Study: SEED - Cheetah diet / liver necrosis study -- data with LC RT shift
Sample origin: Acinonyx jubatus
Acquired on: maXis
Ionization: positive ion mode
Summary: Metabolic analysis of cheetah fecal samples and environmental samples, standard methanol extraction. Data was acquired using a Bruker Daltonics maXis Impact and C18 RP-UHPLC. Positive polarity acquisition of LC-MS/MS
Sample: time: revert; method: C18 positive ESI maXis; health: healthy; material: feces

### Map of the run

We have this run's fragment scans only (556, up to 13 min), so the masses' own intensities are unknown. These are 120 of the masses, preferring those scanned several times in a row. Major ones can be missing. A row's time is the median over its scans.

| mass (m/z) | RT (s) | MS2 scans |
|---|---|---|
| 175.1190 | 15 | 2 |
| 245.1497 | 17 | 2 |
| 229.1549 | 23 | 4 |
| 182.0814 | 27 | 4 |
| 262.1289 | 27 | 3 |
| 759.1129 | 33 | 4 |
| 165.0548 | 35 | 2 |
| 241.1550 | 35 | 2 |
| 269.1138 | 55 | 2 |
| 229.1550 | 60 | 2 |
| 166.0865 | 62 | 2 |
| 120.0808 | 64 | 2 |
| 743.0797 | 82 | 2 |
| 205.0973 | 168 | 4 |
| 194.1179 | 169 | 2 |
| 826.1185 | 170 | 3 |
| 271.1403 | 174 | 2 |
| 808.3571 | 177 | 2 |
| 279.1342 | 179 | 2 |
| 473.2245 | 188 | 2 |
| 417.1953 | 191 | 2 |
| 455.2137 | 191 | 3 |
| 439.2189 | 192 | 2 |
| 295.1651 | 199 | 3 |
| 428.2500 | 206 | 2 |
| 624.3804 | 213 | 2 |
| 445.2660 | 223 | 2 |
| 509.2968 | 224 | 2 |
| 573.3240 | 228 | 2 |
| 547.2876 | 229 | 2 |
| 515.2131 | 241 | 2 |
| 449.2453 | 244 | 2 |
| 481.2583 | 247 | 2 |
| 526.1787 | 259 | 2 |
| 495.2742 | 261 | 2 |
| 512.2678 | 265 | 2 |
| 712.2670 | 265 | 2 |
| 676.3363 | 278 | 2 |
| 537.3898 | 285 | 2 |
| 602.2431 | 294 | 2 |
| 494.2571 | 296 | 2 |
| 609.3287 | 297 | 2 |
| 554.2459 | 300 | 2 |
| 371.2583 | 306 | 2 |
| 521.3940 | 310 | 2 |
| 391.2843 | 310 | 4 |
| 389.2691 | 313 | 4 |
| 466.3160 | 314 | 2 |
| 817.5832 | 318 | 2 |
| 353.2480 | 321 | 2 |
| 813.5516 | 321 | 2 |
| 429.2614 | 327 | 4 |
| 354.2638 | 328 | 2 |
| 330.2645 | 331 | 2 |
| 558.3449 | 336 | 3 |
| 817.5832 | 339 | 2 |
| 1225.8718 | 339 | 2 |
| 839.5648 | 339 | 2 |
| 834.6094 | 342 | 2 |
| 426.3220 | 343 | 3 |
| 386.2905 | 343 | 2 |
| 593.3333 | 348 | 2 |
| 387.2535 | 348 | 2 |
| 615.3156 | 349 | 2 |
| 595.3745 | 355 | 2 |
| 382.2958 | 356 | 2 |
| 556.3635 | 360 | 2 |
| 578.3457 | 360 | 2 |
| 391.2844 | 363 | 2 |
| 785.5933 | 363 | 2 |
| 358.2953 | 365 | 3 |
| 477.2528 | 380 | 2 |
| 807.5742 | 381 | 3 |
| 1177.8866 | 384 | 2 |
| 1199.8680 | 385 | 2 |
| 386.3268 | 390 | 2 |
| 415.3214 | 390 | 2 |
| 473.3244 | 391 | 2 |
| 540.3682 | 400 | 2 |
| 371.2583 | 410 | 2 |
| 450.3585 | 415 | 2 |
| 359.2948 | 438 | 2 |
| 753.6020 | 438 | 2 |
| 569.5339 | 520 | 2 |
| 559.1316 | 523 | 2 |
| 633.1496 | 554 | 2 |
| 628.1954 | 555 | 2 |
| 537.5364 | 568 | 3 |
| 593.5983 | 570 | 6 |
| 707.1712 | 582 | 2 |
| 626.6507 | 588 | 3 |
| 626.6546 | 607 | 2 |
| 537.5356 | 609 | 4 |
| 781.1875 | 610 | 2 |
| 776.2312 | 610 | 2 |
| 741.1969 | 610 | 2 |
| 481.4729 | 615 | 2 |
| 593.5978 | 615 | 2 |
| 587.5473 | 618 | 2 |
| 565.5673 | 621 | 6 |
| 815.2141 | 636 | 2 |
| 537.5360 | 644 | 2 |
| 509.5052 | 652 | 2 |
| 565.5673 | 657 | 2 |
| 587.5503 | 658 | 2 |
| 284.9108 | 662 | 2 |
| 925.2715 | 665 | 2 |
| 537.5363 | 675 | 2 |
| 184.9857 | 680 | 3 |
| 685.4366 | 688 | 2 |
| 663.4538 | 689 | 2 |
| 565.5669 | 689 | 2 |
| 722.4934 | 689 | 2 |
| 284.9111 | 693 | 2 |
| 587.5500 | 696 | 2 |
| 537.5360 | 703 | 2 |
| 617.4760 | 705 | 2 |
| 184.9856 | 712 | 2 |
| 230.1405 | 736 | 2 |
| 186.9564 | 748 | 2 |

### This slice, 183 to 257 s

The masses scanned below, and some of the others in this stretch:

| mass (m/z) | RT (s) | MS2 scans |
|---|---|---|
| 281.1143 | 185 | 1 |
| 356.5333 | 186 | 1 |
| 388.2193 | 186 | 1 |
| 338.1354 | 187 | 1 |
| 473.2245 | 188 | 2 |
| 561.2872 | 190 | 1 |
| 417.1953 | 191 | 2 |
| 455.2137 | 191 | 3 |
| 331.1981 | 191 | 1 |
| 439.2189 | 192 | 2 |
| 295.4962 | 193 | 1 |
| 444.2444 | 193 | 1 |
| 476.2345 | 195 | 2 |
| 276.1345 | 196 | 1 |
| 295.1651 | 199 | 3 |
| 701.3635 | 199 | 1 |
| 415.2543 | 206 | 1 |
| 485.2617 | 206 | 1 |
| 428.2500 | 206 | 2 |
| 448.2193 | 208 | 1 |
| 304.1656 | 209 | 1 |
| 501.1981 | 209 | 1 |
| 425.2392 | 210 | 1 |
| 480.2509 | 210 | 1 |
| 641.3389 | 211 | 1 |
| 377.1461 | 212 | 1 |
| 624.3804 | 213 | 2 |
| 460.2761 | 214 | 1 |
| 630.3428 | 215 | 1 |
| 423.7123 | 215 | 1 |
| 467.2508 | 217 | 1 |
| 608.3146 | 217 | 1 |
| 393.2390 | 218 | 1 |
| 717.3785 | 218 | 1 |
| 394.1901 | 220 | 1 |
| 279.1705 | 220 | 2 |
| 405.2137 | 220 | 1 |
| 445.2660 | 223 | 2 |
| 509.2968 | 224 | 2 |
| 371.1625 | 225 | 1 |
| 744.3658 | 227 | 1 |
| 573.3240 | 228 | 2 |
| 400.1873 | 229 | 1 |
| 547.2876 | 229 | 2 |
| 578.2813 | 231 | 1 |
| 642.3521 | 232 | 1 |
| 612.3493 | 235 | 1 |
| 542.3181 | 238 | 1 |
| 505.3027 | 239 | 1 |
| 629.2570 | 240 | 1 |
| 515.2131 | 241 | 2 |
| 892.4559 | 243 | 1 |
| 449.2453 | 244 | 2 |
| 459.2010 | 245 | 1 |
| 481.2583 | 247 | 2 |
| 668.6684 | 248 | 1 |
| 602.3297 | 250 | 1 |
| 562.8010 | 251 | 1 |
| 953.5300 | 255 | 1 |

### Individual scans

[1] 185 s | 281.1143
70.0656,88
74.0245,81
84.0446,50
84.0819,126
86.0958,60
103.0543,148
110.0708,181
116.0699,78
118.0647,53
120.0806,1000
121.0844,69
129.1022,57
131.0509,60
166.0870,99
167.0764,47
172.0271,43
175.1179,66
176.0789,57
Ion C13H17N2O5+, likely [M+H]+ of C13H16N2O5; structure open.
Candidates for C13H16N2O5 [M+H]+, with the chance of each: beta-aspartyl-phenylalanine, NC(CC(=O)NC(Cc1ccccc1)C(=O)O)C(=O)O: 31%; Asp-Phe, NC(CC(=O)O)C(=O)NC(Cc1ccccc1)C(=O)O: 6%; other: 63%
Annotated peaks: 166.0870 C9H12NO2+; 129.1022 C6H13N2O+; 120.0806 C8H10N+; 118.0647 C8H8N+; 116.0699 C5H10NO2+; 103.0543 C8H7+; 86.0958 C5H12N+; 84.0446 C4H6NO+; 74.0245 C2H4NO2+; 70.0656 C4H8N+

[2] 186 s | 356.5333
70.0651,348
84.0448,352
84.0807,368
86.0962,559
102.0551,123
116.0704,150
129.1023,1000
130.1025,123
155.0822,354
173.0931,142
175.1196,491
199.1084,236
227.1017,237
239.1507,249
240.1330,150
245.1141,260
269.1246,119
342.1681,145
Low-mass fragments fit 129.1023 C6H13N2O+, 116.0704 C5H10NO2+, 102.0551 C4H8NO2+, 86.0962 C5H12N+, 84.0807 C5H10N+, 84.0448 C4H6NO+, 70.0651 C4H8N+. No formula scored well. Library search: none.

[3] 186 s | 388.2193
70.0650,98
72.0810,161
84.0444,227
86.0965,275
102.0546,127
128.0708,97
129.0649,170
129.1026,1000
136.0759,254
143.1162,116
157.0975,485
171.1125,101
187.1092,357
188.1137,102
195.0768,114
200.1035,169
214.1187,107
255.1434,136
Ion C16H30N5O6+, likely [M+H]+ of C16H29N5O6; structure open. A better scan would help confirm this.
Annotated peaks: 214.1187 C9H16N3O3+; 200.1035 C8H14N3O3+; 195.0768 C9H11N2O3+; 171.1125 C8H15N2O2+; 157.0975 C7H13N2O2+; 136.0759 C8H10NO+; 129.1026 C6H13N2O+; 128.0708 C6H10NO2+; 102.0546 C4H8NO2+; 86.0965 C5H12N+; 84.0444 C4H6NO+; 72.0810 C4H10N+; 70.0650 C4H8N+

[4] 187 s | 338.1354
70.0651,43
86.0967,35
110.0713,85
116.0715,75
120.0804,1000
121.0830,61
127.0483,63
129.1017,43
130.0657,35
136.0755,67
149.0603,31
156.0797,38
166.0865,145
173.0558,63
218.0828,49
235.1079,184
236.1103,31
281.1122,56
Ion C15H20N3O6+, likely [M+H]+ of C15H19N3O6; structure open.
Candidates for C15H19N3O6 [M+H]+, with the chance of each: Gly-Asp-Phe, NCC(=O)NC(CC(=O)O)C(=O)NC(Cc1ccccc1)C(=O)O: 54%; other: 46%
Annotated peaks: 281.1122 C13H17N2O5+ loss of C2H3NO; 235.1079 C12H15N2O3+; 173.0558 C6H9N2O4+; 166.0865 C9H12NO2+; 136.0755 C8H10NO+; 129.1017 C6H13N2O+; 120.0804 C8H10N+; 116.0715 C5H10NO2+; 110.0713 C5H8N3+; 70.0651 C4H8N+

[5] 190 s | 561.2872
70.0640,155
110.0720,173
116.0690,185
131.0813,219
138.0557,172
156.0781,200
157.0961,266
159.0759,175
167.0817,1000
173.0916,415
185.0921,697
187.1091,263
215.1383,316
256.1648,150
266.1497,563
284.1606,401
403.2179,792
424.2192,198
Ion C23H41N6O10+, likely [M+H]+ of C23H40N6O10; structure open. Likely class: Polypeptides.
Annotated peaks: 403.2179 C17H31N4O7+; 284.1606 C13H22N3O4+; 266.1497 C13H20N3O3+; 256.1648 C12H22N3O3+; 215.1383 C10H19N2O3+; 185.0921 C8H13N2O3+; 173.0916 C7H13N2O3+; 167.0817 C8H11N2O2+; 159.0759 C6H11N2O3+; 138.0557 C7H8NO2+; 131.0813 C5H11N2O2+; 110.0720 C5H8N3+

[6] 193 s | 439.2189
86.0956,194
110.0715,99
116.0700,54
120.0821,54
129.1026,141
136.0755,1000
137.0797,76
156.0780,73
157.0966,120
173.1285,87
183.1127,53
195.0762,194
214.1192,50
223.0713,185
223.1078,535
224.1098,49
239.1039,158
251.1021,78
Ion C20H31N4O7+, likely [M+H]+ of C20H30N4O7; structure open.
Candidates for C20H30N4O7 [M+H]+, with the chance of each: CC(C)CC(N)C(=O)NC(CO)C(=O)NC(Cc1ccc(O)cc1)C(=O)NCC(=O)O (in silico): 11%; CCC(C)C(N)C(=O)NC(CO)C(=O)NC(Cc1ccc(O)cc1)C(=O)NCC(=O)O (in silico): 6%; other: 83%
Annotated peaks: 251.1021 C12H15N2O4+; 223.1078 C11H15N2O3+; 223.0713 C10H11N2O4+; 214.1192 C9H16N3O3+; 195.0762 C9H11N2O3+; 183.1127 C9H15N2O2+; 173.1285 C8H17N2O2+; 157.0966 C7H13N2O2+; 136.0755 C8H10NO+; 129.1026 C6H13N2O+; 116.0700 C5H10NO2+; 110.0715 C5H8N3+; 86.0956 C5H12N+

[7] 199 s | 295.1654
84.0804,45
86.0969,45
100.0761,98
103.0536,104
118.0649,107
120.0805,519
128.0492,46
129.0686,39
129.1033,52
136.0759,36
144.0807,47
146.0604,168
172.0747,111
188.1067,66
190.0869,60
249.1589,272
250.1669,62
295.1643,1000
Ion formula C15H23N2O4+; adduct and structure open.
Candidates for C15H22N2O4 [M+H]+, with the chance of each: NCCCCC(NC(Cc1ccccc1)C(=O)O)C(=O)O: 10%; 2-(6-aminohexanoylamino)-3-(4-hydroxyphenyl)propanoic acid, NCCCCCC(=O)NC(Cc1ccc(O)cc1)C(=O)O: 6%; other: 84%
Annotated peaks: 295.1643 C15H23N2O4+ precursor; 250.1669 C14H22N2O2+•; 249.1589 C14H21N2O2+ loss of CH2O2; 190.0869 C11H12NO2+; 188.1067 C12H14NO+; 146.0604 C9H8NO+; 144.0807 C10H10N+; 136.0759 C8H10NO+; 129.1033 C6H13N2O+; 128.0492 C9H6N+; 120.0805 C8H10N+; 118.0649 C8H8N+; 103.0536 C8H7+; 100.0761 C5H10NO+; 86.0969 C5H12N+; 84.0804 C5H10N+

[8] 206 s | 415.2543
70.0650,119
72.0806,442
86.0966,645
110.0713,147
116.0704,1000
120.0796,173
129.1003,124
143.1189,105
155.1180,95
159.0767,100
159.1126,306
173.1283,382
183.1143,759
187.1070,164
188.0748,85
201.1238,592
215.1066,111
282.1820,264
Ion C19H35N4O6+, likely [M+H]+ of C19H34N4O6; structure open.
Candidates for C19H34N4O6 [M+H]+, with the chance of each: CC(C)CC(N)C(=O)NC(CO)C(=O)NC(C(=O)N1CCCC1C(=O)O)C(C)C (in silico): 9%; CCC(C)C(N)C(=O)NC(CO)C(=O)NC(C(=O)N1CCCC1C(=O)O)C(C)C (in silico): 5%; other: 86%
Annotated peaks: 282.1820 C14H24N3O3+; 215.1066 C14H15O2+; 201.1238 C9H17N2O3+; 187.1070 C8H15N2O3+; 173.1283 C8H17N2O2+; 159.1126 C7H15N2O2+; 159.0767 C6H11N2O3+; 155.1180 C8H15N2O+; 143.1189 C7H15N2O+; 116.0704 C5H10NO2+; 110.0713 C5H8N3+; 86.0966 C5H12N+; 72.0806 C4H10N+; 70.0650 C4H8N+

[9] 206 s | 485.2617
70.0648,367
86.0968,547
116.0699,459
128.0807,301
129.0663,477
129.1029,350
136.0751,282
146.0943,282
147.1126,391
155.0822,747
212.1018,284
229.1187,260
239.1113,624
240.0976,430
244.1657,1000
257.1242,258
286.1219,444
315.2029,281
Low-mass fragments fit 147.1126 C6H15N2O2+, 129.1029 C6H13N2O+, 129.0663 C5H9N2O2+, 86.0968 C5H12N+, 70.0648 C4H8N+. No formula scored well. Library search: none.

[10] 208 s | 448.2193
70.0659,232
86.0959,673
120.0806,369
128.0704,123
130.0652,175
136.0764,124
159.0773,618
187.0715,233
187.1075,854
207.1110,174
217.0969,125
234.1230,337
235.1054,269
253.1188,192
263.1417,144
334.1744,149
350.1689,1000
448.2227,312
Low-mass fragments fit 136.0764 C8H10NO+, 130.0652 C9H8N+, 128.0704 C6H10NO2+, 120.0806 C8H10N+, 86.0959 C5H12N+. No formula scored well. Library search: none.

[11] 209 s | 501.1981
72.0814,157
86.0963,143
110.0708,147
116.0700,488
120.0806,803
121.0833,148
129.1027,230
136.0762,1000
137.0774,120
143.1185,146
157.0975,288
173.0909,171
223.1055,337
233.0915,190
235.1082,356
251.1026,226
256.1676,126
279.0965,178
Ion C24H29N4O8+, likely [M+H]+ of C24H28N4O8; structure open. Likely class: Polypeptides.
Candidates for C24H28N4O8 [M+H]+, with the chance of each: NC(Cc1ccc(O)cc1)C(=O)NC(CC(=O)O)C(=O)NC(Cc1ccccc1)C(=O)NCC(=O)O (in silico): 14%; NC(CC(=O)O)C(=O)NC(Cc1ccc(O)cc1)C(=O)NC(Cc1ccccc1)C(=O)NCC(=O)O (in silico): 3%; other: 83%
Annotated peaks: 251.1026 C12H15N2O4+; 235.1082 C12H15N2O3+; 233.0915 C12H13N2O3+; 157.0975 C7H13N2O2+; 143.1185 C7H15N2O+; 136.0762 C8H10NO+; 129.1027 C6H13N2O+; 120.0806 C8H10N+; 116.0700 C5H10NO2+; 110.0708 C5H8N3+; 86.0963 C5H12N+; 72.0814 C4H10N+

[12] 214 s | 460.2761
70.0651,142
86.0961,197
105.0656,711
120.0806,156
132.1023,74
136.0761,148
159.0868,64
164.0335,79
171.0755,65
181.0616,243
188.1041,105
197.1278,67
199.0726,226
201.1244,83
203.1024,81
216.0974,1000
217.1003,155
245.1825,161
Ion C20H38N5O7+, likely [M+H]+ of C20H37N5O7; structure open.
Annotated peaks: 216.0974 C8H14N3O4+; 203.1024 C8H15N2O4+; 201.1244 C9H17N2O3+; 197.1278 C10H17N2O2+; 181.0616 C8H9N2O3+; 164.0335 C8H6NO3+; 159.0868 C5H11N4O2+; 136.0761 C8H10NO+; 132.1023 C6H14NO2+; 120.0806 C8H10N+; 105.0656 C3H9N2O2+; 86.0961 C5H12N+; 70.0651 C4H8N+

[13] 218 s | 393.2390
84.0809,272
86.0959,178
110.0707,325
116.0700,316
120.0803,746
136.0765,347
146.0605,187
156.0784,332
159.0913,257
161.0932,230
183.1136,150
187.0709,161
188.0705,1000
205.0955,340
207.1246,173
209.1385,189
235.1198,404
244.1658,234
Low-mass fragments fit 159.0913 C10H11N2+, 120.0803 C8H10N+, 116.0700 C5H10NO2+, 110.0707 C5H8N3+, 86.0959 C5H12N+, 84.0809 C5H10N+. No formula scored well. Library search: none.

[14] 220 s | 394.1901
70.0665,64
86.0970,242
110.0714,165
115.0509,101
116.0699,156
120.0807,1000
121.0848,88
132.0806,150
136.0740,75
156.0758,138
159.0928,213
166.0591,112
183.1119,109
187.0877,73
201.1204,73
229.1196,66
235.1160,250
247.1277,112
Low-mass fragments fit 132.0806 C9H10N+, 120.0807 C8H10N+, 115.0509 C4H7N2O2+, 110.0714 C5H8N3+, 86.0970 C5H12N+. No formula scored well. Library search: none.

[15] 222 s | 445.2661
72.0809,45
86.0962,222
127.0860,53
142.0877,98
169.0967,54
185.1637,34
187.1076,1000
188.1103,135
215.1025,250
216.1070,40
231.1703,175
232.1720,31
Ion C20H37N4O7+, likely [M+H]+ of C20H36N4O7; structure open. Likely class: Polypeptides.
Candidates for C20H36N4O7 [M+H]+, with the chance of each: CC(C)CC(NC(=O)C(NC(=O)C(N)CC(=O)O)C(C)C)C(=O)NC(C(=O)O)C(C)C (in silico): 16%; CCC(C)C(NC(=O)C(NC(=O)C(N)CC(=O)O)C(C)C)C(=O)NC(C(=O)O)C(C)C (in silico): 5%; other: 79%
Annotated peaks: 231.1703 C11H23N2O3+; 215.1025 C9H15N2O4+; 187.1076 C8H15N2O3+; 169.0967 C8H13N2O2+; 127.0860 C6H11N2O+; 86.0962 C5H12N+; 72.0809 C4H10N+

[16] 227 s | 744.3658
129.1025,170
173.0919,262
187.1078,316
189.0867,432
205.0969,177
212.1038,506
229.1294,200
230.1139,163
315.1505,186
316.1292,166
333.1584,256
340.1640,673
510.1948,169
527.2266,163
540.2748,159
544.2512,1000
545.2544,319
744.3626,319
Low-mass fragments fit 173.0919 C7H13N2O3+, 129.1025 C6H13N2O+. No formula scored well. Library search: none.

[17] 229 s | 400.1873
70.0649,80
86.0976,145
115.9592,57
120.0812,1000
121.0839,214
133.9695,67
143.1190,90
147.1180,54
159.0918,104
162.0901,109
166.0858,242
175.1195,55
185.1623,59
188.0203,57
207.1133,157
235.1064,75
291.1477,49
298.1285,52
Likely Phe-Ser-Phe, NC(Cc1ccccc1)C(=O)NC(CO)C(=O)NC(Cc1ccccc1)C(=O)O or a close isomer (C21H25N3O5, [M+H]+).
Annotated peaks: 207.1133 C11H15N2O2+; 166.0858 C9H12NO2+; 159.0918 C10H11N2+; 120.0812 C8H10N+; 70.0649 C4H8N+

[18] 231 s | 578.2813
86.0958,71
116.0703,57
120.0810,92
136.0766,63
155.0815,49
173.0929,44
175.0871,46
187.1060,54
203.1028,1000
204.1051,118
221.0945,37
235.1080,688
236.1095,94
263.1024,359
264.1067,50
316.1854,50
Ion C27H40N5O9+, likely [M+H]+ of C27H39N5O9; structure open. Likely class: Polypeptides.
Candidates for C27H39N5O9 [M+H]+, with the chance of each: CC(C)CC(NC(=O)C(Cc1ccccc1)NC(=O)C(N)CC(=O)O)C(=O)N1CCCC1C(=O)NC(CO)C(=O)O (in silico): 11%; CCC(C)C(NC(=O)C(Cc1ccccc1)NC(=O)C(N)CC(=O)O)C(=O)N1CCCC1C(=O)NC(CO)C(=O)O (in silico): 7%; other: 82%
Annotated peaks: 263.1024 C13H15N2O4+; 235.1080 C12H15N2O3+; 203.1028 C8H15N2O4+; 175.0871 C10H11N2O+; 173.0929 C7H13N2O3+; 155.0815 C7H11N2O2+; 136.0766 C8H10NO+; 120.0810 C8H10N+; 116.0703 C5H10NO2+; 86.0958 C5H12N+

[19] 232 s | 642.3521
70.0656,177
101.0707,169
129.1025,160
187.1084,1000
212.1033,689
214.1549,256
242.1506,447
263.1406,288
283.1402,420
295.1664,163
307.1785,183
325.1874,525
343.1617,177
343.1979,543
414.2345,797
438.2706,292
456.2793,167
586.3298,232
Low-mass fragments fit 129.1025 C6H13N2O+, 101.0707 C4H9N2O+, 70.0656 C4H8N+. No formula scored well. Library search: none.

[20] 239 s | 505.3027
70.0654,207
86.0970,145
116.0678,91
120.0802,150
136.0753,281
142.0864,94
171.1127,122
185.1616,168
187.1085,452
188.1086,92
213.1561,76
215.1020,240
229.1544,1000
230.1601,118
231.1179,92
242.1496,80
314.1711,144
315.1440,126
Best ion formula, uncertain: C26H41N4O6+.
Candidates for C26H40N4O6 [M+H]+, with the chance of each: CCC(C)C(NC(=O)C1CCCN1C(=O)C(NC(=O)C(N)Cc1ccc(O)cc1)C(C)CC)C(=O)O: 21%; other: 79%
Annotated peaks: 315.1440 C16H19N4O3+; 314.1711 C14H24N3O5+; 242.1496 C11H20N3O3+; 231.1179 C18H15+; 229.1544 C11H21N2O3+; 215.1020 C9H15N2O4+; 187.1085 C8H15N2O3+; 171.1127 C8H15N2O2+; 142.0864 C7H12NO2+; 136.0753 C8H10NO+; 120.0802 C8H10N+; 86.0970 C5H12N+; 70.0654 C4H8N+

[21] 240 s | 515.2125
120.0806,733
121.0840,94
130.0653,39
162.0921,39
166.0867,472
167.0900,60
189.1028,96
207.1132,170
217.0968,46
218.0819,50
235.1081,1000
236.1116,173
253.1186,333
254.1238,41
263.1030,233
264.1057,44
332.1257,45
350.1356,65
Ion C25H31N4O8+, likely [M+H]+ of C25H30N4O8; structure open. Likely class: Polypeptides.
Candidates for C25H30N4O8 [M+H]+, with the chance of each: NC(CC(=O)O)C(=O)NC(Cc1ccccc1)C(=O)NC(CO)C(=O)NC(Cc1ccccc1)C(=O)O (in silico): 17%; NC(Cc1ccccc1)C(=O)NC(CC(=O)O)C(=O)NC(CO)C(=O)NC(Cc1ccccc1)C(=O)O (in silico): 5%; other: 78%
Annotated peaks: 350.1356 C16H20N3O6+; 263.1030 C13H15N2O4+; 253.1186 C12H17N2O4+; 235.1081 C12H15N2O3+; 218.0819 C12H12NO3+; 217.0968 C12H13N2O2+; 207.1132 C11H15N2O2+; 189.1028 C11H13N2O+; 166.0867 C9H12NO2+; 120.0806 C8H10N+

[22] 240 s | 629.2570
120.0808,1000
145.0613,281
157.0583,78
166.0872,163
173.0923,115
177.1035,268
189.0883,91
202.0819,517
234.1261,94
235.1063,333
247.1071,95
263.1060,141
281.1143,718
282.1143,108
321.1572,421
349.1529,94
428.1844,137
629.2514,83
Low-mass fragments fit 173.0923 C7H13N2O3+, 145.0613 C5H9N2O3+, 120.0808 C8H10N+. No formula scored well. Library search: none.

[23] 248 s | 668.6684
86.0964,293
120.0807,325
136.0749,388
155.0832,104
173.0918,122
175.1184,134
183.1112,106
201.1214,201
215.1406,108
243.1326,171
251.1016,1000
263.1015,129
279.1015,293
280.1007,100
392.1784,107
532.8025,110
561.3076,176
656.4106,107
Low-mass fragments fit 173.0918 C7H13N2O3+, 120.0807 C8H10N+, 86.0964 C5H12N+. No formula scored well. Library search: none.

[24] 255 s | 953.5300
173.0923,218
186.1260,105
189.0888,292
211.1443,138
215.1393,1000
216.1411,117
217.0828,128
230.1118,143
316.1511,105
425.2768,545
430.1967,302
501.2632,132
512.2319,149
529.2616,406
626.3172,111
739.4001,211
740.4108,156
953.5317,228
Tentatively CC(C)CC(NC(=O)C(N)CC(N)=O)C(=O)NC(CCC(=O)O)C(=O)NC(C(=O)NC(CO)C(=O)N1CCCC1C(=O)N1CCCC1C(=O)NC(C(=O)NC(C(=O)O)C(C)C)C(C)C)C(C)C or a related isomer (C43H72N10O14, [M+H]+).
Annotated peaks: 953.5317 C43H73N10O14+ precursor; 430.1967 C22H28N3O6+; 215.1393 C10H19N2O3+; 211.1443 C11H19N2O2+; 189.0888 C8H9N6+; 173.0923 C7H13N2O3+

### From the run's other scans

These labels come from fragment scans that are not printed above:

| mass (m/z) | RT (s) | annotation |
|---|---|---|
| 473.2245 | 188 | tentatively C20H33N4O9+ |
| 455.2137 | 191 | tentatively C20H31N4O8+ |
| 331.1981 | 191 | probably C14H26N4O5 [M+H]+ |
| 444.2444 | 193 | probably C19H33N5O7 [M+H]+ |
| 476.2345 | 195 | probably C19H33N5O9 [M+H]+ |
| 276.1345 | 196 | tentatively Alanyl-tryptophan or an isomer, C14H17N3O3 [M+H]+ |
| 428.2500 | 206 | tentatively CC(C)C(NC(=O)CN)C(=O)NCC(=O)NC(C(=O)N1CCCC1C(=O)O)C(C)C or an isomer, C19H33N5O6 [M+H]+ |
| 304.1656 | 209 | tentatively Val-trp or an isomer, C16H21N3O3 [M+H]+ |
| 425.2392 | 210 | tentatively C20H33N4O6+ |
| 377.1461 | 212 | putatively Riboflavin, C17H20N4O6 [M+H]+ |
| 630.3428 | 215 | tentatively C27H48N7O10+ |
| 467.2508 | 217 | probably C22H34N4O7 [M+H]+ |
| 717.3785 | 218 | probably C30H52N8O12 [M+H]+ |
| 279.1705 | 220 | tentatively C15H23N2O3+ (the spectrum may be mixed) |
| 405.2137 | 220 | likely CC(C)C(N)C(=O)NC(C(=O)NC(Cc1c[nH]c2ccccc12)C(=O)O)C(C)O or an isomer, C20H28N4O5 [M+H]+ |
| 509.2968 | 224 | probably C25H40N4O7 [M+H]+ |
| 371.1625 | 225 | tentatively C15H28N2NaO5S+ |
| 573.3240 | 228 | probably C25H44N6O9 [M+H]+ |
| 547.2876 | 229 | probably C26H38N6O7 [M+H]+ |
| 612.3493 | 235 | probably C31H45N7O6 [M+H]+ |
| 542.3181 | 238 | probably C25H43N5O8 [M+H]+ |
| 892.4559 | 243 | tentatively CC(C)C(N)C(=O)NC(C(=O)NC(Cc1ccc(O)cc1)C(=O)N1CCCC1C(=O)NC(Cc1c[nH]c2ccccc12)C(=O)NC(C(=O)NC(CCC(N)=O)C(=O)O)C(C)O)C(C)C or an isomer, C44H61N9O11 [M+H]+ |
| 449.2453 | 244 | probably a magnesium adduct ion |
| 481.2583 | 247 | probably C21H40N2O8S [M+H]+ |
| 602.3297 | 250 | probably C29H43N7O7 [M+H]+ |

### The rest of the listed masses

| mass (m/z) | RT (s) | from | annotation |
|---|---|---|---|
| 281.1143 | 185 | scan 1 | probably C13H16N2O5 [M+H]+ |
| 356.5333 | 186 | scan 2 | unlabelled |
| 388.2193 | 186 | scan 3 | probably C16H29N5O6 [M+H]+ |
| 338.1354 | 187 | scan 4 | probably C15H19N3O6 [M+H]+ |
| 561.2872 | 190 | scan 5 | probably C23H40N6O10 [M+H]+ |
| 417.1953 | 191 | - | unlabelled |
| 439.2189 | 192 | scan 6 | probably C20H30N4O7 [M+H]+ |
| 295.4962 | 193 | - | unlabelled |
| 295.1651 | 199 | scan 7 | C15H23N2O4+ |
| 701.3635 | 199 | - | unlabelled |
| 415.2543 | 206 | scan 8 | probably C19H34N4O6 [M+H]+ |
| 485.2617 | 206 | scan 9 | unlabelled |
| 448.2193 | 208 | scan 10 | unlabelled |
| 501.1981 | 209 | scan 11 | probably C24H28N4O8 [M+H]+ |
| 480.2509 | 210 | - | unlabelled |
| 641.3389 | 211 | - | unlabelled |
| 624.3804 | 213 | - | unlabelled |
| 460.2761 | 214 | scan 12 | probably C20H37N5O7 [M+H]+ |
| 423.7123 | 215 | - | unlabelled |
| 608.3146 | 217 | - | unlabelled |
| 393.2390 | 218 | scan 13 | unlabelled |
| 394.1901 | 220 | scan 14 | unlabelled |
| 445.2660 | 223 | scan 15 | probably C20H36N4O7 [M+H]+ |
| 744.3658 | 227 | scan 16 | unlabelled |
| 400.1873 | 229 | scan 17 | likely Phe-Ser-Phe or an isomer, C21H25N3O5 [M+H]+ |
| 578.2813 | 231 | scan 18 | probably C27H39N5O9 [M+H]+ |
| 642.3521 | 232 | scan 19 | unlabelled |
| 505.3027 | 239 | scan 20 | tentatively C26H41N4O6+ |
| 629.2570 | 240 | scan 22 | unlabelled |
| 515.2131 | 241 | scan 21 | probably C25H30N4O8 [M+H]+ |
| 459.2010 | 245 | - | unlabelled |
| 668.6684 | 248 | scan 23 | unlabelled |
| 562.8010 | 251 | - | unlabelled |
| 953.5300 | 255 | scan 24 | tentatively CC(C)CC(NC(=O)C(N)CC(N)=O)C(=O)NC(CCC(=O)O)C(=O)NC(C(=O)NC(CO)C(=O)N1CCCC1C(=O)N1CCCC1C(=O)NC(C(=O)NC(C(=O)O)C(C)C)C(C)C)C(C)C or an isomer, C43H72N10O14 [M+H]+ |